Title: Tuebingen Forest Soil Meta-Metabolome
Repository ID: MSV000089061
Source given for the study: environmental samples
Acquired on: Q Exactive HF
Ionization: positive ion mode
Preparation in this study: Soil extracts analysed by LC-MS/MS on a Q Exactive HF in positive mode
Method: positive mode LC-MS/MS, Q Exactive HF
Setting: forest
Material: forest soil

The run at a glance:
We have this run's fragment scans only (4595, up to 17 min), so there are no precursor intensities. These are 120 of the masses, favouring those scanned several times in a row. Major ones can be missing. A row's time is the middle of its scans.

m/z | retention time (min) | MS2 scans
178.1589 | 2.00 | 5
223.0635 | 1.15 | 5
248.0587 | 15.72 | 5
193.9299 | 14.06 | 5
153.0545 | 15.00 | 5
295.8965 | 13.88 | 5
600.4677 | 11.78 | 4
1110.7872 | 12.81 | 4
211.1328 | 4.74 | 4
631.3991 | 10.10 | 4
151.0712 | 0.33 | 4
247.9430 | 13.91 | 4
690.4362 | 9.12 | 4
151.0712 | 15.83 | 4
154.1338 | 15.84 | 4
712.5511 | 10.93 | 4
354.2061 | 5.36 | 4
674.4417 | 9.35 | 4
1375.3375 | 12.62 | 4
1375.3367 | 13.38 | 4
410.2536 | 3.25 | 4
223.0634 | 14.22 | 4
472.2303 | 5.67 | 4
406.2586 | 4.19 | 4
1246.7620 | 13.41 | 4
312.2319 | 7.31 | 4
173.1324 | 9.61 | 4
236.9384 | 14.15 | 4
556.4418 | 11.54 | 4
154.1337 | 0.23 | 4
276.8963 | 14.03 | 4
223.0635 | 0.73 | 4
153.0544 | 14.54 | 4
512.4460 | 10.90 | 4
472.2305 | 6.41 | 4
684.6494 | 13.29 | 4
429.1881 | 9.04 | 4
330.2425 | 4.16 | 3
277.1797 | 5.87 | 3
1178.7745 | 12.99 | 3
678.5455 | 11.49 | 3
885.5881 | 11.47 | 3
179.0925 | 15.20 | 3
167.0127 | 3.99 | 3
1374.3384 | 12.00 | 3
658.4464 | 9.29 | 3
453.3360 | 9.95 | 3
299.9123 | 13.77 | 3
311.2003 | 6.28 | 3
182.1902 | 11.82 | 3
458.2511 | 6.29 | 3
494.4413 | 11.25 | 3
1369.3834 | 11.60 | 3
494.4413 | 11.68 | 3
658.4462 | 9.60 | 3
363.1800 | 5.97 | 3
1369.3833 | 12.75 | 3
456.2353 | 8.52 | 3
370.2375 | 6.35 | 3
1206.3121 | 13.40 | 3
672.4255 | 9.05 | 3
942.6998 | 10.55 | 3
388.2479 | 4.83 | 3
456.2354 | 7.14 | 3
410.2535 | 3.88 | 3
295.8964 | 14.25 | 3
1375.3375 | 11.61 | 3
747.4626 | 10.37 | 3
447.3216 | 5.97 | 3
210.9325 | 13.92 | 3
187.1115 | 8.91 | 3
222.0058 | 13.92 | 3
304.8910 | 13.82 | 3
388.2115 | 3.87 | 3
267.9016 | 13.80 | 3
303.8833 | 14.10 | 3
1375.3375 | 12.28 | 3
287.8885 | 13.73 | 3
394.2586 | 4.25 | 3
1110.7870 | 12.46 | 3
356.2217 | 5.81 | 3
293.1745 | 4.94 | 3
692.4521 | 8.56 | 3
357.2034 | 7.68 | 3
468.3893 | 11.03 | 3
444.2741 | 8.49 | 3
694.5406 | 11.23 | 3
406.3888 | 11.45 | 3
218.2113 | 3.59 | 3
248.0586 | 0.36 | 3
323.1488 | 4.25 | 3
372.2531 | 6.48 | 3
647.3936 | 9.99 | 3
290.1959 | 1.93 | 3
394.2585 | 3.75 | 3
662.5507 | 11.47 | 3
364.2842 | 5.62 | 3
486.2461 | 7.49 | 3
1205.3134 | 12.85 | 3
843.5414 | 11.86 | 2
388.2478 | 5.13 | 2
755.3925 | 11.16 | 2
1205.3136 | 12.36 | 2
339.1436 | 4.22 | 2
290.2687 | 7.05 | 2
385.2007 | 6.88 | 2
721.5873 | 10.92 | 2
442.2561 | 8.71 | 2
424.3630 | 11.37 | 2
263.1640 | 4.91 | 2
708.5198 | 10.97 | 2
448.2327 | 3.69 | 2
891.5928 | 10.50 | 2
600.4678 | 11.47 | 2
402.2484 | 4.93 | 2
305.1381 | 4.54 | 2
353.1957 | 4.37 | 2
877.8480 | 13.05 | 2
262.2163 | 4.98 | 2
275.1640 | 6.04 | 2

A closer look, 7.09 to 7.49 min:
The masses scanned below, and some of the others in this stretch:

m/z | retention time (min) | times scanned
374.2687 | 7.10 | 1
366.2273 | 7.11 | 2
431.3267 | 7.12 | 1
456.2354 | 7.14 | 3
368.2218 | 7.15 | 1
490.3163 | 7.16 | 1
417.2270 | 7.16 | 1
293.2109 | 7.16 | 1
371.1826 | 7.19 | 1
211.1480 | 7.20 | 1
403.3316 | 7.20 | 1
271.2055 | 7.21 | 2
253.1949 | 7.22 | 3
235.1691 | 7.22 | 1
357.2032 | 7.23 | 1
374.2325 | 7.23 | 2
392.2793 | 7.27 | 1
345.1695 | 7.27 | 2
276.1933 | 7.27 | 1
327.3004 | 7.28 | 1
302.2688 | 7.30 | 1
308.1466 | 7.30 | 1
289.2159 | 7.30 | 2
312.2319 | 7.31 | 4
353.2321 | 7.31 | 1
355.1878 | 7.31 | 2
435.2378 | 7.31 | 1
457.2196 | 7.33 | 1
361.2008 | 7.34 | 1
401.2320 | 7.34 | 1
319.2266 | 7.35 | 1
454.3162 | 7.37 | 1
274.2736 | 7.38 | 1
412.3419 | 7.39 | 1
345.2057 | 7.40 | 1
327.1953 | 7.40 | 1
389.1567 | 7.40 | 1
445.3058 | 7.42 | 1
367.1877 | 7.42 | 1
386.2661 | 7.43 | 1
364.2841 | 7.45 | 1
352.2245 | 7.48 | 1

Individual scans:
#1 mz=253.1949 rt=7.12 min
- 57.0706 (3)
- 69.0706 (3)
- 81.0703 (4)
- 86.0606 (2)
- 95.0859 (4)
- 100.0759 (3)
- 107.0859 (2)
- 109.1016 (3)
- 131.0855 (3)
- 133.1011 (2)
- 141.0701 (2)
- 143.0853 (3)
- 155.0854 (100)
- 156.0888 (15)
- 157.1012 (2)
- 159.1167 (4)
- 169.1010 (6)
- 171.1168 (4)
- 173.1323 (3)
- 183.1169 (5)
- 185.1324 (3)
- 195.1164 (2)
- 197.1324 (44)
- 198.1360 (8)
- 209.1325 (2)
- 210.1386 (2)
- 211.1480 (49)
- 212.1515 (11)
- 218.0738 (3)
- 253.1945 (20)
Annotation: Ion formula C19H25+; adduct and structure open. Estimated probability 1.00.
Assigned peaks:
  81.0703 = C6H9+
  155.0854 = C12H11+
  169.1010 = C13H13+
  183.1169 = C14H15+
  197.1324 = C15H17+
  211.1480 = C16H19+
  253.1945 = C19H25+ precursor

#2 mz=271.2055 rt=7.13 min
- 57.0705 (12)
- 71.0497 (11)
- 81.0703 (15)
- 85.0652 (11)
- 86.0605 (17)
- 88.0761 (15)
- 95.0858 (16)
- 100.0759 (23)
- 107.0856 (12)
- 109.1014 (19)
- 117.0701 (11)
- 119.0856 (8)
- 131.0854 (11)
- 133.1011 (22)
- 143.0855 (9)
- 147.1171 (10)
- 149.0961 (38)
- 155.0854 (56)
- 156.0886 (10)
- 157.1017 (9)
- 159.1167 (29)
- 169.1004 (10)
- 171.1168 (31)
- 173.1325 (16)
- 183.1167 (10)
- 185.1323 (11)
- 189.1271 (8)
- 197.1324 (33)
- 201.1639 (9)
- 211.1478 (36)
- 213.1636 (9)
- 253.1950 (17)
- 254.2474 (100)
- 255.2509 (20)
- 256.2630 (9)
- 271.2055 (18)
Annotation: Ion formula probably C19H27O+. Estimated probability 0.79.
Assigned peaks:
  57.0705 = C4H9+
  71.0497 = C4H7O+
  81.0703 = C6H9+
  85.0652 = C5H9O+
  95.0858 = C7H11+
  107.0856 = C8H11+
  109.1014 = C8H13+
  117.0701 = C9H9+
  119.0856 = C9H11+
  143.0855 = C11H11+
  149.0961 = C10H13O+
  155.0854 = C12H11+
  157.1017 = C12H13+
  169.1004 = C13H13+
  183.1167 = C14H15+
  185.1323 = C14H17+
  189.1271 = C13H17O+
  197.1324 = C15H17+
  201.1639 = C15H21+
  211.1478 = C16H19+
  213.1636 = C16H21+
  253.1950 = C19H25+
  271.2055 = C19H27O+ precursor

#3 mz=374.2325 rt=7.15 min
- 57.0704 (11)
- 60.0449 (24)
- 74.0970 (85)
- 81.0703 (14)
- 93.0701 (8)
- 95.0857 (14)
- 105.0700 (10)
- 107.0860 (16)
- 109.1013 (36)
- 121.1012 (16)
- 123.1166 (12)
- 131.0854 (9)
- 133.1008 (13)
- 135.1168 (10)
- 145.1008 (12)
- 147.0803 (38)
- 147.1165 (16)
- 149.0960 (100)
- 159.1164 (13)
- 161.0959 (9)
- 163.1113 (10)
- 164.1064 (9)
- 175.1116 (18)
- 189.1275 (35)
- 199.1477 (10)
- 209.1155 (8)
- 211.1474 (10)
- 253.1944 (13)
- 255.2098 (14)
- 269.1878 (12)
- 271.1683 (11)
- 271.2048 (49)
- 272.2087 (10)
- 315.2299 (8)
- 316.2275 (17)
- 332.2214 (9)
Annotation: C22H32NO4+; most likely C22H31NO4 as [M+H]+. No structure assigned. Estimated probability 0.88.
Assigned peaks:
  57.0704 = C4H9+
  60.0449 = C2H6NO+
  74.0970 = C4H12N+
  81.0703 = C6H9+
  93.0701 = C7H9+
  95.0857 = C7H11+
  105.0700 = C8H9+
  107.0860 = C8H11+
  109.1013 = C8H13+
  123.1166 = C9H15+
  147.0803 = C10H11O+
  149.0960 = C10H13O+
  161.0959 = C11H13O+
  163.1113 = C11H15O+
  164.1064 = C10H14NO+
  175.1116 = C12H15O+
  189.1275 = C13H17O+
  199.1477 = C15H19+
  211.1474 = C16H19+
  253.1944 = C19H25+
  271.2048 = C19H27O+
  316.2275 = C20H30NO2+
  332.2214 = C20H30NO3+

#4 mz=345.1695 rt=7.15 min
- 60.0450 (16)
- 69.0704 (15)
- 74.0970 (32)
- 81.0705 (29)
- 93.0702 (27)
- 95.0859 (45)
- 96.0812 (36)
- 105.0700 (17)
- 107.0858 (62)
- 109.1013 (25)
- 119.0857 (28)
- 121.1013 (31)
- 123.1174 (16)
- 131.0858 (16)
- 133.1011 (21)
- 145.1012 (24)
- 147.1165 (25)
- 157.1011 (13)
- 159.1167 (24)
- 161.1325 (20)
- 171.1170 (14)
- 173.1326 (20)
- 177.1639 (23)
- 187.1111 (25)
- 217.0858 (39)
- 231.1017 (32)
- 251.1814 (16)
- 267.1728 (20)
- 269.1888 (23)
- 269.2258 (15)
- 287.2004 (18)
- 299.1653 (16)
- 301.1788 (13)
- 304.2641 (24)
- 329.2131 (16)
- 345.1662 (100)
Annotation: Neutral losses: CH2O2 to 299.1653. By mass alone: 161.1325 C12H17+, 157.1011 C12H13+, 119.0857 C9H11+, 109.1013 C8H13+, 107.0858 C8H11+, 105.0700 C8H9+, 96.0812 C6H10N+, 95.0859 C7H11+, 93.0702 C7H9+.

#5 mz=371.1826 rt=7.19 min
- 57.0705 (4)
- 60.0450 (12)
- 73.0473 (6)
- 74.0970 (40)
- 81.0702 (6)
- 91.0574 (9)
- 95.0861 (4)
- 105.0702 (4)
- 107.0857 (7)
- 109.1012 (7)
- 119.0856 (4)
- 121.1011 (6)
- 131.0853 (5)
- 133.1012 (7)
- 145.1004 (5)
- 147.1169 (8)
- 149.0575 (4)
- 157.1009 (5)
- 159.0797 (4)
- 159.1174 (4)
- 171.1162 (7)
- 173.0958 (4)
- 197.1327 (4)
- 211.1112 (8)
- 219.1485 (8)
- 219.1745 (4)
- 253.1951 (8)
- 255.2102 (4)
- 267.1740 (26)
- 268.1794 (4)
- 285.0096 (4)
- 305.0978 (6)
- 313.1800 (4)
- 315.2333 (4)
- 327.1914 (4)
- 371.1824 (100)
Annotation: Ion formula probably C20H28NaO5+. Estimated probability 0.60.
Assigned peaks:
  57.0705 = C4H9+
  81.0702 = C6H9+
  95.0861 = C7H11+
  105.0702 = C8H9+
  107.0857 = C8H11+
  109.1012 = C8H13+
  119.0856 = C9H11+
  149.0575 = C7H10NaO2+
  157.1009 = C12H13+
  159.0797 = C11H11O+
  173.0958 = C12H13O+
  197.1327 = C15H17+
  211.1112 = C15H15O+
  219.1745 = C15H23O+
  253.1951 = C19H25+
  267.1740 = C19H23O+
  313.1800 = C20H25O3+
  371.1824 = C20H28NaO5+ precursor

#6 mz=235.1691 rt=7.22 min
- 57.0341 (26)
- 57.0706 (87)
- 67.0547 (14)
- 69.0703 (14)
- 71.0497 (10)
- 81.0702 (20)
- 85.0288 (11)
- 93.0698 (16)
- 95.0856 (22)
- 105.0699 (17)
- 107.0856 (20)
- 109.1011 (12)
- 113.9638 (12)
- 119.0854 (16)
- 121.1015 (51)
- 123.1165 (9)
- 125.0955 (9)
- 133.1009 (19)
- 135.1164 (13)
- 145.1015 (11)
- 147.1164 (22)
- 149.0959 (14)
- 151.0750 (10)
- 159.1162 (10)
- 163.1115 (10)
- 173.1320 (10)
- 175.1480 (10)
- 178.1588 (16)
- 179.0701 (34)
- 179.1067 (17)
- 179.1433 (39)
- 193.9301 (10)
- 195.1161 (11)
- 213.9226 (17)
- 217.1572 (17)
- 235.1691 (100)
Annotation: C15H23O2+; most likely C15H22O2 as [M+H]+. No structure assigned. Estimated probability 0.84.
Assigned peaks:
  57.0341 = C3H5O+
  57.0706 = C4H9+
  67.0547 = C5H7+
  69.0703 = C5H9+
  71.0497 = C4H7O+
  81.0702 = C6H9+
  85.0288 = C4H5O2+
  93.0698 = C7H9+
  95.0856 = C7H11+
  105.0699 = C8H9+
  107.0856 = C8H11+
  109.1011 = C8H13+
  119.0854 = C9H11+
  123.1165 = C9H15+
  125.0955 = C8H13O+
  149.0959 = C10H13O+
  151.0750 = C9H11O2+
  163.1115 = C11H15O+
  175.1480 = C13H19+
  179.1067 = C11H15O2+
  179.1433 = C12H19O+
  235.1691 = C15H23O2+ precursor

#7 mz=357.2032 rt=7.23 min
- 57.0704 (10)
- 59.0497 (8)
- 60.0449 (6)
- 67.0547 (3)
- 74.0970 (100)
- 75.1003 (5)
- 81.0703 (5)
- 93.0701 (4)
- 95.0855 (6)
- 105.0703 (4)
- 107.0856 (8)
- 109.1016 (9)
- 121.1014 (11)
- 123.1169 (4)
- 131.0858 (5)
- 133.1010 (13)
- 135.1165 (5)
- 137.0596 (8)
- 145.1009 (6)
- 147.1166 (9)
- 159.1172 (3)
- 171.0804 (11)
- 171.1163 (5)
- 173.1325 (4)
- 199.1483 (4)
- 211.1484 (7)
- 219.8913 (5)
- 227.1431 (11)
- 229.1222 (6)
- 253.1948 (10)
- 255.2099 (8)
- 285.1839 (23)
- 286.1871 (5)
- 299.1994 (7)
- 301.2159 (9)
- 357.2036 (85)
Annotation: Ion formula C20H30NaO4+; adduct and structure open. A better scan would help confirm this.

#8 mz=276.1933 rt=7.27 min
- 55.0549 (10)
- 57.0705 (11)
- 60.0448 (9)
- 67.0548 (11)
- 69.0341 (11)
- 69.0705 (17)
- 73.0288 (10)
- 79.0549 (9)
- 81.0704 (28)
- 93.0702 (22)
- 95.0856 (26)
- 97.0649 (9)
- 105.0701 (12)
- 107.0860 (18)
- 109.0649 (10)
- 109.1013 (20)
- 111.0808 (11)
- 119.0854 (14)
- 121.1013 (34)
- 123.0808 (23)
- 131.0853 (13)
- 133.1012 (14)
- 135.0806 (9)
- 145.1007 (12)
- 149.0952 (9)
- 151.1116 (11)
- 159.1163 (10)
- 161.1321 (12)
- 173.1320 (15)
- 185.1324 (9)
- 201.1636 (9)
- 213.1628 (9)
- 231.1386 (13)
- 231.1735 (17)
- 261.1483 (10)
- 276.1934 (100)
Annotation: Ion formula probably C15H27NNaO2+. Another ion of the same compound would help confirm this. Estimated probability 0.88.
Assigned peaks:
  55.0549 = C4H7+
  57.0705 = C4H9+
  60.0448 = C2H6NO+
  67.0548 = C5H7+
  69.0341 = C4H5O+
  69.0705 = C5H9+
  73.0288 = C3H5O2+
  79.0549 = C6H7+
  81.0704 = C6H9+
  93.0702 = C7H9+
  95.0856 = C7H11+
  97.0649 = C6H9O+
  105.0701 = C8H9+
  107.0860 = C8H11+
  109.0649 = C7H9O+
  109.1013 = C8H13+
  111.0808 = C7H11O+
  119.0854 = C9H11+
  123.0808 = C8H11O+
  135.0806 = C9H11O+
  149.0952 = C10H13O+
  151.1116 = C10H15O+
  161.1321 = C12H17+
  185.1324 = C14H17+
  201.1636 = C15H21+
  276.1934 = C15H27NNaO2+ precursor

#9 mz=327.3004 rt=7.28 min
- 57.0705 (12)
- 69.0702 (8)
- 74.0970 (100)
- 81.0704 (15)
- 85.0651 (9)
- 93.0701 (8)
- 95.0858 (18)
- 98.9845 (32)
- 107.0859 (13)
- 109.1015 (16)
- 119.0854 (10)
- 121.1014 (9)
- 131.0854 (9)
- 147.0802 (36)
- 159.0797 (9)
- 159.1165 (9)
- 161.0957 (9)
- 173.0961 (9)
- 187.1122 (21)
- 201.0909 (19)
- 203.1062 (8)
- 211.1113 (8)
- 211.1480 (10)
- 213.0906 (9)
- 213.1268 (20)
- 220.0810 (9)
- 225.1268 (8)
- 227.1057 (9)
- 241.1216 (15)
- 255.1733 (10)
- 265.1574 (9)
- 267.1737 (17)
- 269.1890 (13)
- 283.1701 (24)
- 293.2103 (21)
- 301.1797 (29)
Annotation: Ion formula C19H39N2O2+; adduct and structure open. A better scan would help confirm this. Estimated probability 0.97.
Assigned peaks:
  57.0705 = C4H9+
  69.0702 = C5H9+
  74.0970 = C4H12N+
  81.0704 = C6H9+
  85.0651 = C5H9O+
  93.0701 = C7H9+
  95.0858 = C7H11+
  107.0859 = C8H11+
  109.1015 = C8H13+
  119.0854 = C9H11+
  147.0802 = C10H11O+
  161.0957 = C11H13O+

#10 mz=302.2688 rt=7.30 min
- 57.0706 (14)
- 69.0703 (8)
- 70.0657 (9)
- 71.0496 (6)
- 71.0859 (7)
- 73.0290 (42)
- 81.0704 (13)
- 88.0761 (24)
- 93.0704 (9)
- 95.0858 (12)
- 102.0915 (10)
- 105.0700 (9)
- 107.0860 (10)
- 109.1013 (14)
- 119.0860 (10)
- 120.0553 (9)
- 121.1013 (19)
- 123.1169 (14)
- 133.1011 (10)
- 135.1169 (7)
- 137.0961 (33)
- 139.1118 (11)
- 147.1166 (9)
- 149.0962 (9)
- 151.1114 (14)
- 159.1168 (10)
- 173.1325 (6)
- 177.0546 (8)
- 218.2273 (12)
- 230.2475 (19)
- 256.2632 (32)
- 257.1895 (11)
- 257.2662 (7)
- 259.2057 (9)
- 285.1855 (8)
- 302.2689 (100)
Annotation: Ion formula probably C17H36NO3+. Estimated probability 0.60.
Assigned peaks:
  57.0706 = C4H9+
  69.0703 = C5H9+
  70.0657 = C4H8N+
  71.0496 = C4H7O+
  71.0859 = C5H11+
  73.0290 = C3H5O2+
  81.0704 = C6H9+
  88.0761 = C4H10NO+
  93.0704 = C7H9+
  95.0858 = C7H11+
  102.0915 = C5H12NO+
  105.0700 = C8H9+
  107.0860 = C8H11+
  109.1013 = C8H13+
  119.0860 = C9H11+
  123.1169 = C9H15+
  137.0961 = C9H13O+
  139.1118 = C9H15O+
  149.0962 = C10H13O+
  151.1114 = C10H15O+
  230.2475 = C14H32NO+
  256.2632 = C16H34NO+
  302.2689 = C17H36NO3+ precursor

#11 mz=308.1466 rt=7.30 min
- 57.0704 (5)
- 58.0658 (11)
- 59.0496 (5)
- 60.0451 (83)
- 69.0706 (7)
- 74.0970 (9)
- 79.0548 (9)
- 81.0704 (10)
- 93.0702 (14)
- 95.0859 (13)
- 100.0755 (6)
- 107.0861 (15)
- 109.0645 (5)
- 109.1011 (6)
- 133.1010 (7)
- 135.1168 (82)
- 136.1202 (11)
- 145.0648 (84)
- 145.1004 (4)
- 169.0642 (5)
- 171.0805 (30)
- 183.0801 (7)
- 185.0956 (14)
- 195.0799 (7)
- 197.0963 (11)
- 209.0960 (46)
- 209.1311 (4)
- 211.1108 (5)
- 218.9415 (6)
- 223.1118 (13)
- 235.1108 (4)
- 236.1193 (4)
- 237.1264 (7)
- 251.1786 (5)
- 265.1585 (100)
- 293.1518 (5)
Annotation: By mass alone: 109.1011 C8H13+, 109.0645 C7H9O+, 100.0755 C5H10NO+, 95.0859 C7H11+, 93.0702 C7H9+, 81.0704 C6H9+.

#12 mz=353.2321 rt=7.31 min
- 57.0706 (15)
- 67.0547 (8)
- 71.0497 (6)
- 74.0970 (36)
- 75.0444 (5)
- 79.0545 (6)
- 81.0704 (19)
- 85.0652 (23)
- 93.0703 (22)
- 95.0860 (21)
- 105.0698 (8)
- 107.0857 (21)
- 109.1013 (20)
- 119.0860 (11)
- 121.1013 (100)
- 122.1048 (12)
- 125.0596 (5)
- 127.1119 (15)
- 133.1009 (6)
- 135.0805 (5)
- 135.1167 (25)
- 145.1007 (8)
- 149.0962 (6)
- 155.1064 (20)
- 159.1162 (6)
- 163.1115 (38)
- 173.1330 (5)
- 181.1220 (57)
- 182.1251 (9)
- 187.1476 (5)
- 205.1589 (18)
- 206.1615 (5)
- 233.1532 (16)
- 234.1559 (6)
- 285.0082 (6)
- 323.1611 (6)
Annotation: C20H33O5+; most likely C20H32O5 as [M+H]+. No structure assigned. Estimated probability 0.85.
Assigned peaks:
  57.0706 = C4H9+
  67.0547 = C5H7+
  71.0497 = C4H7O+
  75.0444 = C3H7O2+
  79.0545 = C6H7+
  81.0704 = C6H9+
  85.0652 = C5H9O+
  93.0703 = C7H9+
  95.0860 = C7H11+
  105.0698 = C8H9+
  107.0857 = C8H11+
  109.1013 = C8H13+
  119.0860 = C9H11+
  125.0596 = C7H9O2+
  127.1119 = C8H15O+
  135.0805 = C9H11O+
  149.0962 = C10H13O+
  155.1064 = C9H15O2+
  163.1115 = C11H15O+
  181.1220 = C11H17O2+
  187.1476 = C14H19+
  205.1589 = C14H21O+
  233.1532 = C15H21O2+

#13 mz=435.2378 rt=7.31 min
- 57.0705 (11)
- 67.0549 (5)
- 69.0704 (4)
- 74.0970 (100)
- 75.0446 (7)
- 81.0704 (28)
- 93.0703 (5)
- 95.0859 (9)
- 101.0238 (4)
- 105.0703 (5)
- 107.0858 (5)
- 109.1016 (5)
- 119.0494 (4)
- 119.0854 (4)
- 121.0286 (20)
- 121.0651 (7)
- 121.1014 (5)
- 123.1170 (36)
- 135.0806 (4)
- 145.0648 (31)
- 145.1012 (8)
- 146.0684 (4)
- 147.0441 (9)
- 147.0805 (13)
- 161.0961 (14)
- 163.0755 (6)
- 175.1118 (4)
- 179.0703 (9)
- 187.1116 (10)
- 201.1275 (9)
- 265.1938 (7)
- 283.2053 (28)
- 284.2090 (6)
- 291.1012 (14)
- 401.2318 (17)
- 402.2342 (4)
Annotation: By mass alone: 123.1170 C9H15+, 121.0651 C8H9O+, 95.0859 C7H11+.

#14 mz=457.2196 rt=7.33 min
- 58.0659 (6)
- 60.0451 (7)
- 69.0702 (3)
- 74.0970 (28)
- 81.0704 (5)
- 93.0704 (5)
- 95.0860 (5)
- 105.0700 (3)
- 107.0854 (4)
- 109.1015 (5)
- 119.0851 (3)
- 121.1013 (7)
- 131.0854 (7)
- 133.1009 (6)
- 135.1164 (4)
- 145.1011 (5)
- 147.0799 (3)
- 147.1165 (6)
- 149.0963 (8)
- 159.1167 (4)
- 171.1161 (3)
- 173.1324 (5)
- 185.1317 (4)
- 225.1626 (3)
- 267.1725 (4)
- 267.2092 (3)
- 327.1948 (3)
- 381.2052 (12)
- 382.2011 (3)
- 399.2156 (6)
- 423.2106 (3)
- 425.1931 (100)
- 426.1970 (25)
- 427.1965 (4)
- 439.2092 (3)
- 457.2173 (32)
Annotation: C24H34NaO7+; most likely C24H34O7 as [M+Na]+. No structure assigned. Estimated probability 0.78.
Assigned peaks:
  81.0704 = C6H9+
  93.0704 = C7H9+
  95.0860 = C7H11+
  107.0854 = C8H11+
  109.1015 = C8H13+
  149.0963 = C10H13O+
  267.1725 = C17H24NaO+
  381.2052 = C24H29O4+
  399.2156 = C22H32NaO5+
  425.1931 = C23H30NaO6+
  457.2173 = C24H34NaO7+ precursor

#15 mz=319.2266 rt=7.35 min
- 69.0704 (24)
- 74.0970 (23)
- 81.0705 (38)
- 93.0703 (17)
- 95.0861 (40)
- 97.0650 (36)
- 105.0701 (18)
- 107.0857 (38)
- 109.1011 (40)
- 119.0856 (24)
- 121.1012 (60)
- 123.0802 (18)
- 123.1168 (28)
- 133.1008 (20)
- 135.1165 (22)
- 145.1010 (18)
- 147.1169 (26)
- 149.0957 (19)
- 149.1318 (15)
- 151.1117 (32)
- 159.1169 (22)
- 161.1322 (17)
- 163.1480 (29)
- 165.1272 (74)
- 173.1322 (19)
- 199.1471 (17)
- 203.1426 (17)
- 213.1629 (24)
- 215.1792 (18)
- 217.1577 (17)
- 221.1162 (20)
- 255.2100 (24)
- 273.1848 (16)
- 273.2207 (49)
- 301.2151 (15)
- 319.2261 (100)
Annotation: Ion formula C20H31O3+; adduct and structure open. Estimated probability 1.00.
Assigned peaks:
  69.0704 = C5H9+
  81.0705 = C6H9+
  93.0703 = C7H9+
  95.0861 = C7H11+
  97.0650 = C6H9O+
  105.0701 = C8H9+
  107.0857 = C8H11+
  109.1011 = C8H13+
  119.0856 = C9H11+
  123.0802 = C8H11O+
  123.1168 = C9H15+
  149.0957 = C10H13O+
  149.1318 = C11H17+
  151.1117 = C10H15O+
  161.1322 = C12H17+
  163.1480 = C12H19+
  165.1272 = C11H17O+
  203.1426 = C14H19O+
  215.1792 = C16H23+
  255.2100 = C19H27+
  273.1848 = C18H25O2+
  273.2207 = C19H29O+
  319.2261 = C20H31O3+ precursor
Chance of each structure:
  C=C1CCC2C(C)(C(=O)O)CCCC2(C)C1CCC(=CCO)CO as [M+H-H2O]+: 0.27
  Steviol, C=C1CC23CCC4C(C)(C(=O)O)CCCC4(C)C2CCC1(O)C3 as [M+H]+: 0.14
  Isosteviol, CC12CCC3C(CCC4C(C)(C(=O)O)CCCC34C)(CC1=O)C2 as [M+H]+: 0.09
  other: 0.50

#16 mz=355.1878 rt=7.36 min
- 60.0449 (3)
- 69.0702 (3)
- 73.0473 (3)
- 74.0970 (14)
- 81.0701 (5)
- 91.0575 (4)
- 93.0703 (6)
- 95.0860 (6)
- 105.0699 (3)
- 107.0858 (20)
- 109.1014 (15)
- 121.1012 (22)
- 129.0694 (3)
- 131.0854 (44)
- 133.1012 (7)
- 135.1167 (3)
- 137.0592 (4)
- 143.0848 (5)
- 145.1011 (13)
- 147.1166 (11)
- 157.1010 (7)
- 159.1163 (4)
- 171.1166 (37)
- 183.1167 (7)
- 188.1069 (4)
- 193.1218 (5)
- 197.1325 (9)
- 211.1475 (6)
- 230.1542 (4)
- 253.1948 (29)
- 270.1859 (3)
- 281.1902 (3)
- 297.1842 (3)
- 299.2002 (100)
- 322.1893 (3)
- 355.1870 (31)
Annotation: C20H28NaO4+; most likely C20H28O4 as [M+Na]+. No structure assigned. A better scan would help confirm this. Estimated probability 0.87.
Assigned peaks:
  81.0701 = C6H9+
  93.0703 = C7H9+
  95.0860 = C7H11+
  107.0858 = C8H11+
  109.1014 = C8H13+
  143.0848 = C11H11+
  157.1010 = C12H13+
  183.1167 = C14H15+
  193.1218 = C12H17O2+
  197.1325 = C15H17+
  211.1475 = C16H19+
  253.1948 = C19H25+
  355.1870 = C20H28NaO4+ precursor
Chance of each structure for C20H28O4 [M+Na]+:
  COC12CCC3(C)C(CCC4C5(C)CCCC43OC5=O)(C1)C(=O)C2: 0.09
  CC(C)(O)c1ccc2c(c1)C(O)CC1C(C)(C(=O)O)CCCC21C: 0.04
  other: 0.87

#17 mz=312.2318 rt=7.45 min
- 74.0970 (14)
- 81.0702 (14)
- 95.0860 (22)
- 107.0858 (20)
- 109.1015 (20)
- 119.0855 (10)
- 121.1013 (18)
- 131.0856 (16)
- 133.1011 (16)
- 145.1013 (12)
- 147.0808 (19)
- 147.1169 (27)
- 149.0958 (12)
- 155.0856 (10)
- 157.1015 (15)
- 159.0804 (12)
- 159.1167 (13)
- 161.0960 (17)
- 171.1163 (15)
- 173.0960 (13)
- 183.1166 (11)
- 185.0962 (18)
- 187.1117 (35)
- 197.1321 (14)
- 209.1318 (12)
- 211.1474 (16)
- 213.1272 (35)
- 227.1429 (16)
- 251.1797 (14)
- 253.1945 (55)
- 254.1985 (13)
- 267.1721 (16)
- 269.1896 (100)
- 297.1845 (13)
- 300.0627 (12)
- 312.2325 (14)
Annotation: Ion formula C21H30NO+; adduct and structure open. A better scan would help confirm this. Estimated probability 0.92.
Assigned peaks:
  74.0970 = C4H12N+
  81.0702 = C6H9+
  95.0860 = C7H11+
  107.0858 = C8H11+
  109.1015 = C8H13+
  119.0855 = C9H11+
  147.0808 = C10H11O+
  149.0958 = C10H13O+
  155.0856 = C12H11+
  157.1015 = C12H13+
  159.0804 = C11H11O+
  161.0960 = C11H13O+
  173.0960 = C12H13O+
  183.1166 = C14H15+
  185.0962 = C13H13O+
  187.1117 = C13H15O+
  197.1321 = C15H17+
  209.1318 = C16H17+
  211.1474 = C16H19+
  213.1272 = C15H17O+
  227.1429 = C16H19O+
  251.1797 = C19H23+
  253.1945 = C19H25+
  269.1896 = C19H25O+
  312.2325 = C21H30NO+ precursor

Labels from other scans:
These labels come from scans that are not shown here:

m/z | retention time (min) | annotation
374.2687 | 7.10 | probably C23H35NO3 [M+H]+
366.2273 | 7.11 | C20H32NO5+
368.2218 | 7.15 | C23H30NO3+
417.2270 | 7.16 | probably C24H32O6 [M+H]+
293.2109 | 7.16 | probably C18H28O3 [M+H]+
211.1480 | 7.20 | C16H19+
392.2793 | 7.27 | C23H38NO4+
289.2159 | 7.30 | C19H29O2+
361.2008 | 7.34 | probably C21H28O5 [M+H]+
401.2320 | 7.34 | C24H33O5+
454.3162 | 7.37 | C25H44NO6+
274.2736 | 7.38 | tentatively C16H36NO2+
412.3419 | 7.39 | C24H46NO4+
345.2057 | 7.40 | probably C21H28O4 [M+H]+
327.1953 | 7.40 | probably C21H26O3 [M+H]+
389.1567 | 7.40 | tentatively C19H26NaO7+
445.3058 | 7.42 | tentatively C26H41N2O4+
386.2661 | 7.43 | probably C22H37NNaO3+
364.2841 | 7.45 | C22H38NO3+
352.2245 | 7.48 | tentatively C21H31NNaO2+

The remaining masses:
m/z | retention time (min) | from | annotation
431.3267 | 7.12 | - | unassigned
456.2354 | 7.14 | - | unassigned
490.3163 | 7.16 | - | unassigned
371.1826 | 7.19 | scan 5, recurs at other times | tentatively C20H28NaO5+ (perhaps background, or a peak's tail)
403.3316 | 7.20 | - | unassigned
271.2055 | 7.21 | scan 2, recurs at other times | tentatively C19H27O+ (perhaps background, or a peak's tail)
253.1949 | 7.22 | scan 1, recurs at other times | C19H25+ (perhaps background, or a peak's tail)
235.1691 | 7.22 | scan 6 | probably C15H22O2 [M+H]+
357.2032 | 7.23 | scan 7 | probably C20H30NaO4+
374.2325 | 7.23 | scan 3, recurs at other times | probably C22H31NO4 [M+H]+ (perhaps background, or a peak's tail)
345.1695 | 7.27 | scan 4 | unassigned
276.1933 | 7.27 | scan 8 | tentatively C15H27NNaO2+
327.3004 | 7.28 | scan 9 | probably C19H39N2O2+
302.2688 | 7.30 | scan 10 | tentatively C17H36NO3+
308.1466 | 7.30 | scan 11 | unassigned
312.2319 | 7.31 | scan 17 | probably C21H30NO+
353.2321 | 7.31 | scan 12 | probably C20H32O5 [M+H]+
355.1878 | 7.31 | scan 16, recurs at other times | probably C20H28O4 [M+Na]+ (perhaps background, or a peak's tail)
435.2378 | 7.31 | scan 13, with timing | probably [M+H]+ of the molecule that gives 457.2196 (C24H34O7)
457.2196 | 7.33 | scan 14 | probably C24H34O7 [M+Na]+
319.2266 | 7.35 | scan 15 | C20H31O3+
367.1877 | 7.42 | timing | probably [M+Na]+ of the molecule that gives 345.2057 (C21H28O4)

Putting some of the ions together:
- At 7.33 min, 2 masses probably come from one molecule, C24H34O7: 457.2196 [M+Na]+ and 435.2378 [M+H]+.
- At 7.40 min, 2 masses probably come from one molecule, C21H28O4: 345.2057 [M+H]+ and 367.1877 [M+Na]+.